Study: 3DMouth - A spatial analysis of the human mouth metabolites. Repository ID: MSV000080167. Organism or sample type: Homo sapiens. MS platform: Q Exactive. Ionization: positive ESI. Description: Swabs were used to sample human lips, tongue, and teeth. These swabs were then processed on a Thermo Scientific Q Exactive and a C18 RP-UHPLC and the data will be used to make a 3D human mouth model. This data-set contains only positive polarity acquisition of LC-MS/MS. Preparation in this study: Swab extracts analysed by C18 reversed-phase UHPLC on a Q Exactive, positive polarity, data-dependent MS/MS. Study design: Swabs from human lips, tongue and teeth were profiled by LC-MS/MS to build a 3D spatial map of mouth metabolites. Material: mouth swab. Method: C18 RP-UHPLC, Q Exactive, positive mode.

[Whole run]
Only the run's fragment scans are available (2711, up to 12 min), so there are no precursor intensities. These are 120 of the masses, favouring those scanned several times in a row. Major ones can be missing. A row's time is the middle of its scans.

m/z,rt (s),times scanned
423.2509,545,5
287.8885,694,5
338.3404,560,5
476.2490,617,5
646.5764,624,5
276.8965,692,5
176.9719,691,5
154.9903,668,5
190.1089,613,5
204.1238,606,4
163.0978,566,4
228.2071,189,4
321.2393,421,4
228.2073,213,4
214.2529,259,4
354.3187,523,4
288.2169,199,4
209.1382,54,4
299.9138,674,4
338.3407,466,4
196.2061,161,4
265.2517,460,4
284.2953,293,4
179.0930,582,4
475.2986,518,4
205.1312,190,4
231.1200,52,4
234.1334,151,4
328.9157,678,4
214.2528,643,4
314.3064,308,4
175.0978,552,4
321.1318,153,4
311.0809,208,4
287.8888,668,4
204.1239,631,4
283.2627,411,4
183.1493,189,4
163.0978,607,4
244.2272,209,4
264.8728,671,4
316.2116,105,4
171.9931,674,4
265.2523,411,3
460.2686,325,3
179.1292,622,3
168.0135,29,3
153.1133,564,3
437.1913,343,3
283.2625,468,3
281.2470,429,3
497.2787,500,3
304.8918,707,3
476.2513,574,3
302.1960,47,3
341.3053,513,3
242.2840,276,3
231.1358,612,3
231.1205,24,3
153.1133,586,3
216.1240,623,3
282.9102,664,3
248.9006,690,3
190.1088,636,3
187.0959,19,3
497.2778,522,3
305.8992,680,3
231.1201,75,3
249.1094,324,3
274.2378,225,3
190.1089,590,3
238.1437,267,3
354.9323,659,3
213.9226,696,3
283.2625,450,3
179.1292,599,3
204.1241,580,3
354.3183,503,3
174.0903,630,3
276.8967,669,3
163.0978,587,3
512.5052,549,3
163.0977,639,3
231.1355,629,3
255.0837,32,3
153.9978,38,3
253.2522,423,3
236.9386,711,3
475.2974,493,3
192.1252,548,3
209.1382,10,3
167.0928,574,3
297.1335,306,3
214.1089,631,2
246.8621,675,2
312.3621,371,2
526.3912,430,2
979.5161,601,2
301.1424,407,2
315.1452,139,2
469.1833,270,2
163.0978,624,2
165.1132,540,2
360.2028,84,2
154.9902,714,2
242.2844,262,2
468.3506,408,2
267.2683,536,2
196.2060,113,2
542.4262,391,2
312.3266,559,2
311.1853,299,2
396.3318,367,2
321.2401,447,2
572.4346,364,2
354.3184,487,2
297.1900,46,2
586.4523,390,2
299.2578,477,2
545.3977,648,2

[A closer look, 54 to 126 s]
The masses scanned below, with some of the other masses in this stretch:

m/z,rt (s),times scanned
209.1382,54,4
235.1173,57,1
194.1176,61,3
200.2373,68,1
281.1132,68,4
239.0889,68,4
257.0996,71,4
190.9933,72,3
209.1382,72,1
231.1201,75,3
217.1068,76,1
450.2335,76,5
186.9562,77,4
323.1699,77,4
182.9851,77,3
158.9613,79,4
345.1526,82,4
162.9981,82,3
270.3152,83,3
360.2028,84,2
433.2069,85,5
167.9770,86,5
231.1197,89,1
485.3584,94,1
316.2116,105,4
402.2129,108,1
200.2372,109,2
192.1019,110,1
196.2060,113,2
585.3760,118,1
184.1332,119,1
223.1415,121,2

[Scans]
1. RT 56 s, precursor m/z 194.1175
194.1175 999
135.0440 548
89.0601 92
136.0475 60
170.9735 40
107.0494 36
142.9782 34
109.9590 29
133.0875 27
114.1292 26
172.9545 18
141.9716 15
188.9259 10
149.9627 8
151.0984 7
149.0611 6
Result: Composition C11H16NO2+; not identified further.
Peak assignments:
- 107.0494: C7H7O+ (C4H9NO lost)
- 135.0440: C8H7O2+ (C3H9N lost)
- 194.1175: C11H16NO2+ precursor

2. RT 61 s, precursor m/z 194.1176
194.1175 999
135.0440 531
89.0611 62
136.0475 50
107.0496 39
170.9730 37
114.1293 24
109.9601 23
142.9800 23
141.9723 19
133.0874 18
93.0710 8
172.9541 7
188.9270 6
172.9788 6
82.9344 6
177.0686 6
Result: Composition C11H16NO2+; not identified further.
Peak assignments:
- 107.0496: C7H7O+ (C4H9NO lost)
- 135.0440: C8H7O2+ (C3H9N lost)
- 194.1175: C11H16NO2+ precursor

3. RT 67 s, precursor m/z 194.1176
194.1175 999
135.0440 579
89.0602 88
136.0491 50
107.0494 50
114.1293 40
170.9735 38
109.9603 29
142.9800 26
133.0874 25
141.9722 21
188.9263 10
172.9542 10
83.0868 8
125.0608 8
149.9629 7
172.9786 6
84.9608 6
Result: Composition C11H16NO2+; not identified further.
Peak assignments:
- 107.0494: C7H7O+ (C4H9NO lost)
- 135.0440: C8H7O2+ (C3H9N lost)
- 194.1175: C11H16NO2+ precursor

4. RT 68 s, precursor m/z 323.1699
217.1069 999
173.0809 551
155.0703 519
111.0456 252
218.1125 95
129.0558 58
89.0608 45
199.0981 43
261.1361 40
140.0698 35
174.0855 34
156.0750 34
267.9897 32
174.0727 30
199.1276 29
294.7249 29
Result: Composition C14H27O8+; not identified further. Class: Fatty Acyls.
Peak assignments:
- 89.0608: C4H9O2+
- 111.0456: C6H7O2+
- 129.0558: C6H9O3+
- 155.0703: C8H11O3+
- 173.0809: C8H13O4+
- 217.1069: C10H17O5+

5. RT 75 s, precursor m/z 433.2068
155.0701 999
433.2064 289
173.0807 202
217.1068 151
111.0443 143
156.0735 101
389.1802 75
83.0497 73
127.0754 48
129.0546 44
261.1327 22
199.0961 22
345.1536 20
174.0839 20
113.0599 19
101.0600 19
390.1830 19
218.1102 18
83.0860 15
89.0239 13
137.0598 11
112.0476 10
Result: Tentatively 1,4,7,14,17,20-hexaoxacyclohexacosane-8,13,21,26-tetrone, O=C1CCCCC(=O)OCCOCCOC(=O)CCCCC(=O)OCCOCCO1 (C20H32O10, [M+H]+).
Candidates for C20H32O10 [M+H]+, with the chance of each:
- 1,4,7,14,17,20-hexaoxacyclohexacosane-8,13,21,26-tetrone, O=C1CCCCC(=O)OCCOCCOC(=O)CCCCC(=O)OCCOCCO1: 67%
- none of these: 33%
Peak assignments:
- 83.0497: C5H7O+
- 111.0443: C6H7O2+
- 127.0754: C7H11O2+
- 129.0546: C6H9O3+
- 155.0701: C8H11O3+
- 173.0807: C8H13O4+
- 217.1068: C10H17O5+
- 389.1802: C18H29O9+ (C2H4O lost)
- 433.2064: C20H33O10+ precursor

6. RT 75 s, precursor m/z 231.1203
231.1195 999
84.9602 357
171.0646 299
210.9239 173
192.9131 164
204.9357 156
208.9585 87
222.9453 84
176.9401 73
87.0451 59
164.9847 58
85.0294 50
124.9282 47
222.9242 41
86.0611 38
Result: Best ion formula, uncertain: C9H20NaO5+. A better scan would help confirm this.

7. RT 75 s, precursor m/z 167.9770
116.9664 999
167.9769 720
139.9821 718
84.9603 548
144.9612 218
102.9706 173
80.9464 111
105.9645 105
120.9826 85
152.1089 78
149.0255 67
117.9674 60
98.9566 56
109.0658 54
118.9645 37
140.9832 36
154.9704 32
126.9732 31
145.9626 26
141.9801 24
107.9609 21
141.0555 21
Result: Likely inorganic or metal-containing ion.

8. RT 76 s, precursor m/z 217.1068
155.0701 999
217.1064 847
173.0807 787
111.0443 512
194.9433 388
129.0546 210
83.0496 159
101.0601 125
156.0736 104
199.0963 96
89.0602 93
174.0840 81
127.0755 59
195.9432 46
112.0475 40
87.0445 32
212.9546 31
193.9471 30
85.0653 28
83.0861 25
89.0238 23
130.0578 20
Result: Best ion formula, uncertain: C10H17O5+.
Peak assignments:
- 83.0496: C5H7O+
- 89.0602: C4H9O2+
- 101.0601: C5H9O2+
- 111.0443: C6H7O2+
- 127.0755: C7H11O2+ (C3H6O3 lost)
- 129.0546: C6H9O3+ (C4H8O2 lost)
- 155.0701: C8H11O3+ (C2H6O2 lost)
- 173.0807: C8H13O4+ (C2H4O lost)
- 199.0963: C10H15O4+ (H2O lost)
- 217.1064: C10H17O5+ precursor

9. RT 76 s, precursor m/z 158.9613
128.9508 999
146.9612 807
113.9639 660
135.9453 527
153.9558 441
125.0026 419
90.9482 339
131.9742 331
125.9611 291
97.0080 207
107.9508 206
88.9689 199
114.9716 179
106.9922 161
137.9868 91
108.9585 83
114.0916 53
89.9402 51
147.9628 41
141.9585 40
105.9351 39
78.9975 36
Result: Likely salt cluster ion.

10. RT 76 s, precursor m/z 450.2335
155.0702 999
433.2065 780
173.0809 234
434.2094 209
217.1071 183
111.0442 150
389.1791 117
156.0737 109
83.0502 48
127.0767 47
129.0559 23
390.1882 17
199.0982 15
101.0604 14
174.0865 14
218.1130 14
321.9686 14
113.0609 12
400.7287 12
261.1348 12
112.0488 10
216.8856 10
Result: [M+NH4]+ of C20H32O10, probably 1,4,7,14,17,20-hexaoxacyclohexacosane-8,13,21,26-tetrone, O=C1CCCCC(=O)OCCOCCOC(=O)CCCCC(=O)OCCOCCO1.
Candidates for C20H32O10 [M+NH4]+, with the chance of each:
- 1,4,7,14,17,20-hexaoxacyclohexacosane-8,13,21,26-tetrone, O=C1CCCCC(=O)OCCOCCOC(=O)CCCCC(=O)OCCOCCO1: 74%
- none of these: 26%
Peak assignments:
- 83.0502: C5H7O+
- 111.0442: C6H7O2+
- 127.0767: C7H11O2+
- 155.0702: C8H11O3+
- 173.0809: C8H13O4+
- 217.1071: C10H17O5+
- 389.1791: C18H29O9+ (C2H7NO lost)
- 433.2065: C20H33O10+ (NH3 lost)

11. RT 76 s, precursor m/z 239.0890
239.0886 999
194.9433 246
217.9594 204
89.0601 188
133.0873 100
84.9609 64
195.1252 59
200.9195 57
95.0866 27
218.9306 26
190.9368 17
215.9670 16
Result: Best ion formula, uncertain: C10H16NaO5+. Another ion of the same compound would help confirm this.

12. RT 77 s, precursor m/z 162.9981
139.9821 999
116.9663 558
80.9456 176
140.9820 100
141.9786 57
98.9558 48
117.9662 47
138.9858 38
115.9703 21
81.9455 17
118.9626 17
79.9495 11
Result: Likely inorganic or metal-containing ion.

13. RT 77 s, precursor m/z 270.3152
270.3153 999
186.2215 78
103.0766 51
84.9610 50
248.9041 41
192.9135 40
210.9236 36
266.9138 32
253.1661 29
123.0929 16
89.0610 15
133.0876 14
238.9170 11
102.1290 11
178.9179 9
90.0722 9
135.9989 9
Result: Best ion formula, uncertain: C18H40N+. A better scan would help confirm this.

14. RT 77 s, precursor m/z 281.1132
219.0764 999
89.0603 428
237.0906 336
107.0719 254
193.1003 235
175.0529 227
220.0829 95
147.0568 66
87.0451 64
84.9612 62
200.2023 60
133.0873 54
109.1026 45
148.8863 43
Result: Best ion formula, uncertain: C13H17N2O5+. A better scan would help confirm this.
Candidates for C13H18N2O6 [M+H-H2O]+, with the chance of each:
- Cc1ccc(NC(=O)OCCO)cc1NC(=O)OCCO: 16%
- none of these: 84%
Peak assignments:
- 87.0451: C4H7O2+
- 89.0603: C4H9O2+
- 107.0719: C4H11O3+
- 109.1026: C8H13+
- 133.0873: C6H13O3+
- 147.0568: C8H7N2O+
- 219.0764: C11H11N2O3+ (C2H6O2 lost)

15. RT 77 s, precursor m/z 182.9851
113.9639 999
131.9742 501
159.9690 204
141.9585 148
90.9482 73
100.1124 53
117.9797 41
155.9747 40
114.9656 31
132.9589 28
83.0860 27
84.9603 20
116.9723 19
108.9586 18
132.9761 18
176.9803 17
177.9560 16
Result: Likely inorganic or metal-containing ion.

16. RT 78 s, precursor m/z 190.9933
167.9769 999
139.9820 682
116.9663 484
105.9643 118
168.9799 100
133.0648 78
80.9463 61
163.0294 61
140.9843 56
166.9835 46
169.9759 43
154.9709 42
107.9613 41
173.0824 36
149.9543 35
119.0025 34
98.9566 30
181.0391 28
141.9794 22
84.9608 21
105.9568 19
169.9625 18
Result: Likely inorganic or metal-containing ion.

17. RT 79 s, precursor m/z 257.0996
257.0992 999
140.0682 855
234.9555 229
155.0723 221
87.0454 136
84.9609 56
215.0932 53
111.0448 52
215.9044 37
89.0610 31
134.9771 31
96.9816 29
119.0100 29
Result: Best ion formula, uncertain: C10H18NaO6+. Another ion of the same compound would help confirm this.

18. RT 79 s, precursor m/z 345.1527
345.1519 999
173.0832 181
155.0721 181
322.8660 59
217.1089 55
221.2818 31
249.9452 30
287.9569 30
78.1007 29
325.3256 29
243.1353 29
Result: Best ion formula, uncertain: C14H26NaO8+. Another ion of the same compound would help confirm this.
Peak assignments:
- 155.0721: C8H11O3+
- 173.0832: C8H13O4+
- 217.1089: C10H17O5+
- 345.1519: C14H26NaO8+ precursor

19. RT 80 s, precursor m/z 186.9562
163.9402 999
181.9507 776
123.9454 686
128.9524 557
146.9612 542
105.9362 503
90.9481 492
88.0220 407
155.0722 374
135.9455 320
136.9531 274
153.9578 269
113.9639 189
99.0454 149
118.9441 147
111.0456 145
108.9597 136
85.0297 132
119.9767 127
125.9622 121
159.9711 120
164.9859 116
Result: Likely inorganic or metal-containing ion.

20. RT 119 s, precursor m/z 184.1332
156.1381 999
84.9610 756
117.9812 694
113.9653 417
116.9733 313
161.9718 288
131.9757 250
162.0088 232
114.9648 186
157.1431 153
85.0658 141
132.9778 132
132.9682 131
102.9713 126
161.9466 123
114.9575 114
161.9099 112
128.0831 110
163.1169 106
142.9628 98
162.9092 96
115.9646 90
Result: Composition C10H18NO2+; not identified further. Some main peaks are unassigned, so the spectrum may be mixed.

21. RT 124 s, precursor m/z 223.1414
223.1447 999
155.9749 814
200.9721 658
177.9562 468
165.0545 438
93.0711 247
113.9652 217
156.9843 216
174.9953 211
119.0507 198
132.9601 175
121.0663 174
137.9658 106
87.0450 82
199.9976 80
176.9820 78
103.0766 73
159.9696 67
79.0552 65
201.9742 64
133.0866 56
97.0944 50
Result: Composition C10H20N2NaO2+; not identified further. Another ion of the same compound would help confirm this. Some main peaks are unassigned, so the spectrum may be mixed.

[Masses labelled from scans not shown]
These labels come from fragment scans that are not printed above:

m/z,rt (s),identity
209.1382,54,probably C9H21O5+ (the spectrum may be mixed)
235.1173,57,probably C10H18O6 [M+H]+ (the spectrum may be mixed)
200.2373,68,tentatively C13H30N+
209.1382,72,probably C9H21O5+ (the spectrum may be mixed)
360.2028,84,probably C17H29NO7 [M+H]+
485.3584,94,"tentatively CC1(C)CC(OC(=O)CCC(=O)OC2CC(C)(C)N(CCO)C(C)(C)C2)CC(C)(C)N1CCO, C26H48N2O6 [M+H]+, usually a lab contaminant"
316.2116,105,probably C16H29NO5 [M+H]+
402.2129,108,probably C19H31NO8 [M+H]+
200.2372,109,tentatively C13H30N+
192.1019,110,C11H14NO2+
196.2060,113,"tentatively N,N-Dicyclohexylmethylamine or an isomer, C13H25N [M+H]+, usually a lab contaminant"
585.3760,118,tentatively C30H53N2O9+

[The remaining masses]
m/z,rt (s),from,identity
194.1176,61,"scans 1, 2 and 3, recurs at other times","C11H16NO2+ (perhaps background, or a peak's tail)"
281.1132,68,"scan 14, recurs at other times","tentatively C13H17N2O5+ (perhaps background, or a peak's tail)"
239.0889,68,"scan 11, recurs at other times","tentatively C10H16NaO5+ (perhaps background, or a peak's tail)"
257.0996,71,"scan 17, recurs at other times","tentatively C10H18NaO6+ (perhaps background, or a peak's tail)"
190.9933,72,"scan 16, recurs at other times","probably an inorganic or metal-containing ion (perhaps background, or a peak's tail)"
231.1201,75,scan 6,tentatively C9H20NaO5+
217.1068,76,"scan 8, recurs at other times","tentatively C10H17O5+ (perhaps background, or a peak's tail)"
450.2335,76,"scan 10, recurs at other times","likely 1,4,7,14,17,20-hexaoxacyclohexacosane-8,13,21,26-tetrone, C20H32O10 [M+NH4]+, usually a lab contaminant (perhaps background, or a peak's tail)"
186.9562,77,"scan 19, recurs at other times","probably an inorganic or metal-containing ion (perhaps background, or a peak's tail)"
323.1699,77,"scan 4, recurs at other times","C14H27O8+ (perhaps background, or a peak's tail)"
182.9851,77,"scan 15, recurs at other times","probably an inorganic or metal-containing ion (perhaps background, or a peak's tail)"
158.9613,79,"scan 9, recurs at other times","probably a salt cluster ion (perhaps background, or a peak's tail)"
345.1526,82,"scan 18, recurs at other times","tentatively C14H26NaO8+ (perhaps background, or a peak's tail)"
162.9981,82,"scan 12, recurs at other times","probably an inorganic or metal-containing ion (perhaps background, or a peak's tail)"
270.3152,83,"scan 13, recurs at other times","tentatively C18H40N+ (perhaps background, or a peak's tail)"
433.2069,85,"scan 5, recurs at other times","tentatively 1,4,7,14,17,20-hexaoxacyclohexacosane-8,13,21,26-tetrone, C20H32O10 [M+H]+, usually a lab contaminant (perhaps background, or a peak's tail)"
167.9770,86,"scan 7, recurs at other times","probably an inorganic or metal-containing ion (perhaps background, or a peak's tail)"
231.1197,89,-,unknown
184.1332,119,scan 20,probably C10H18NO2+ (the spectrum may be mixed)
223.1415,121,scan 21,probably C10H20N2NaO2+ (the spectrum may be mixed)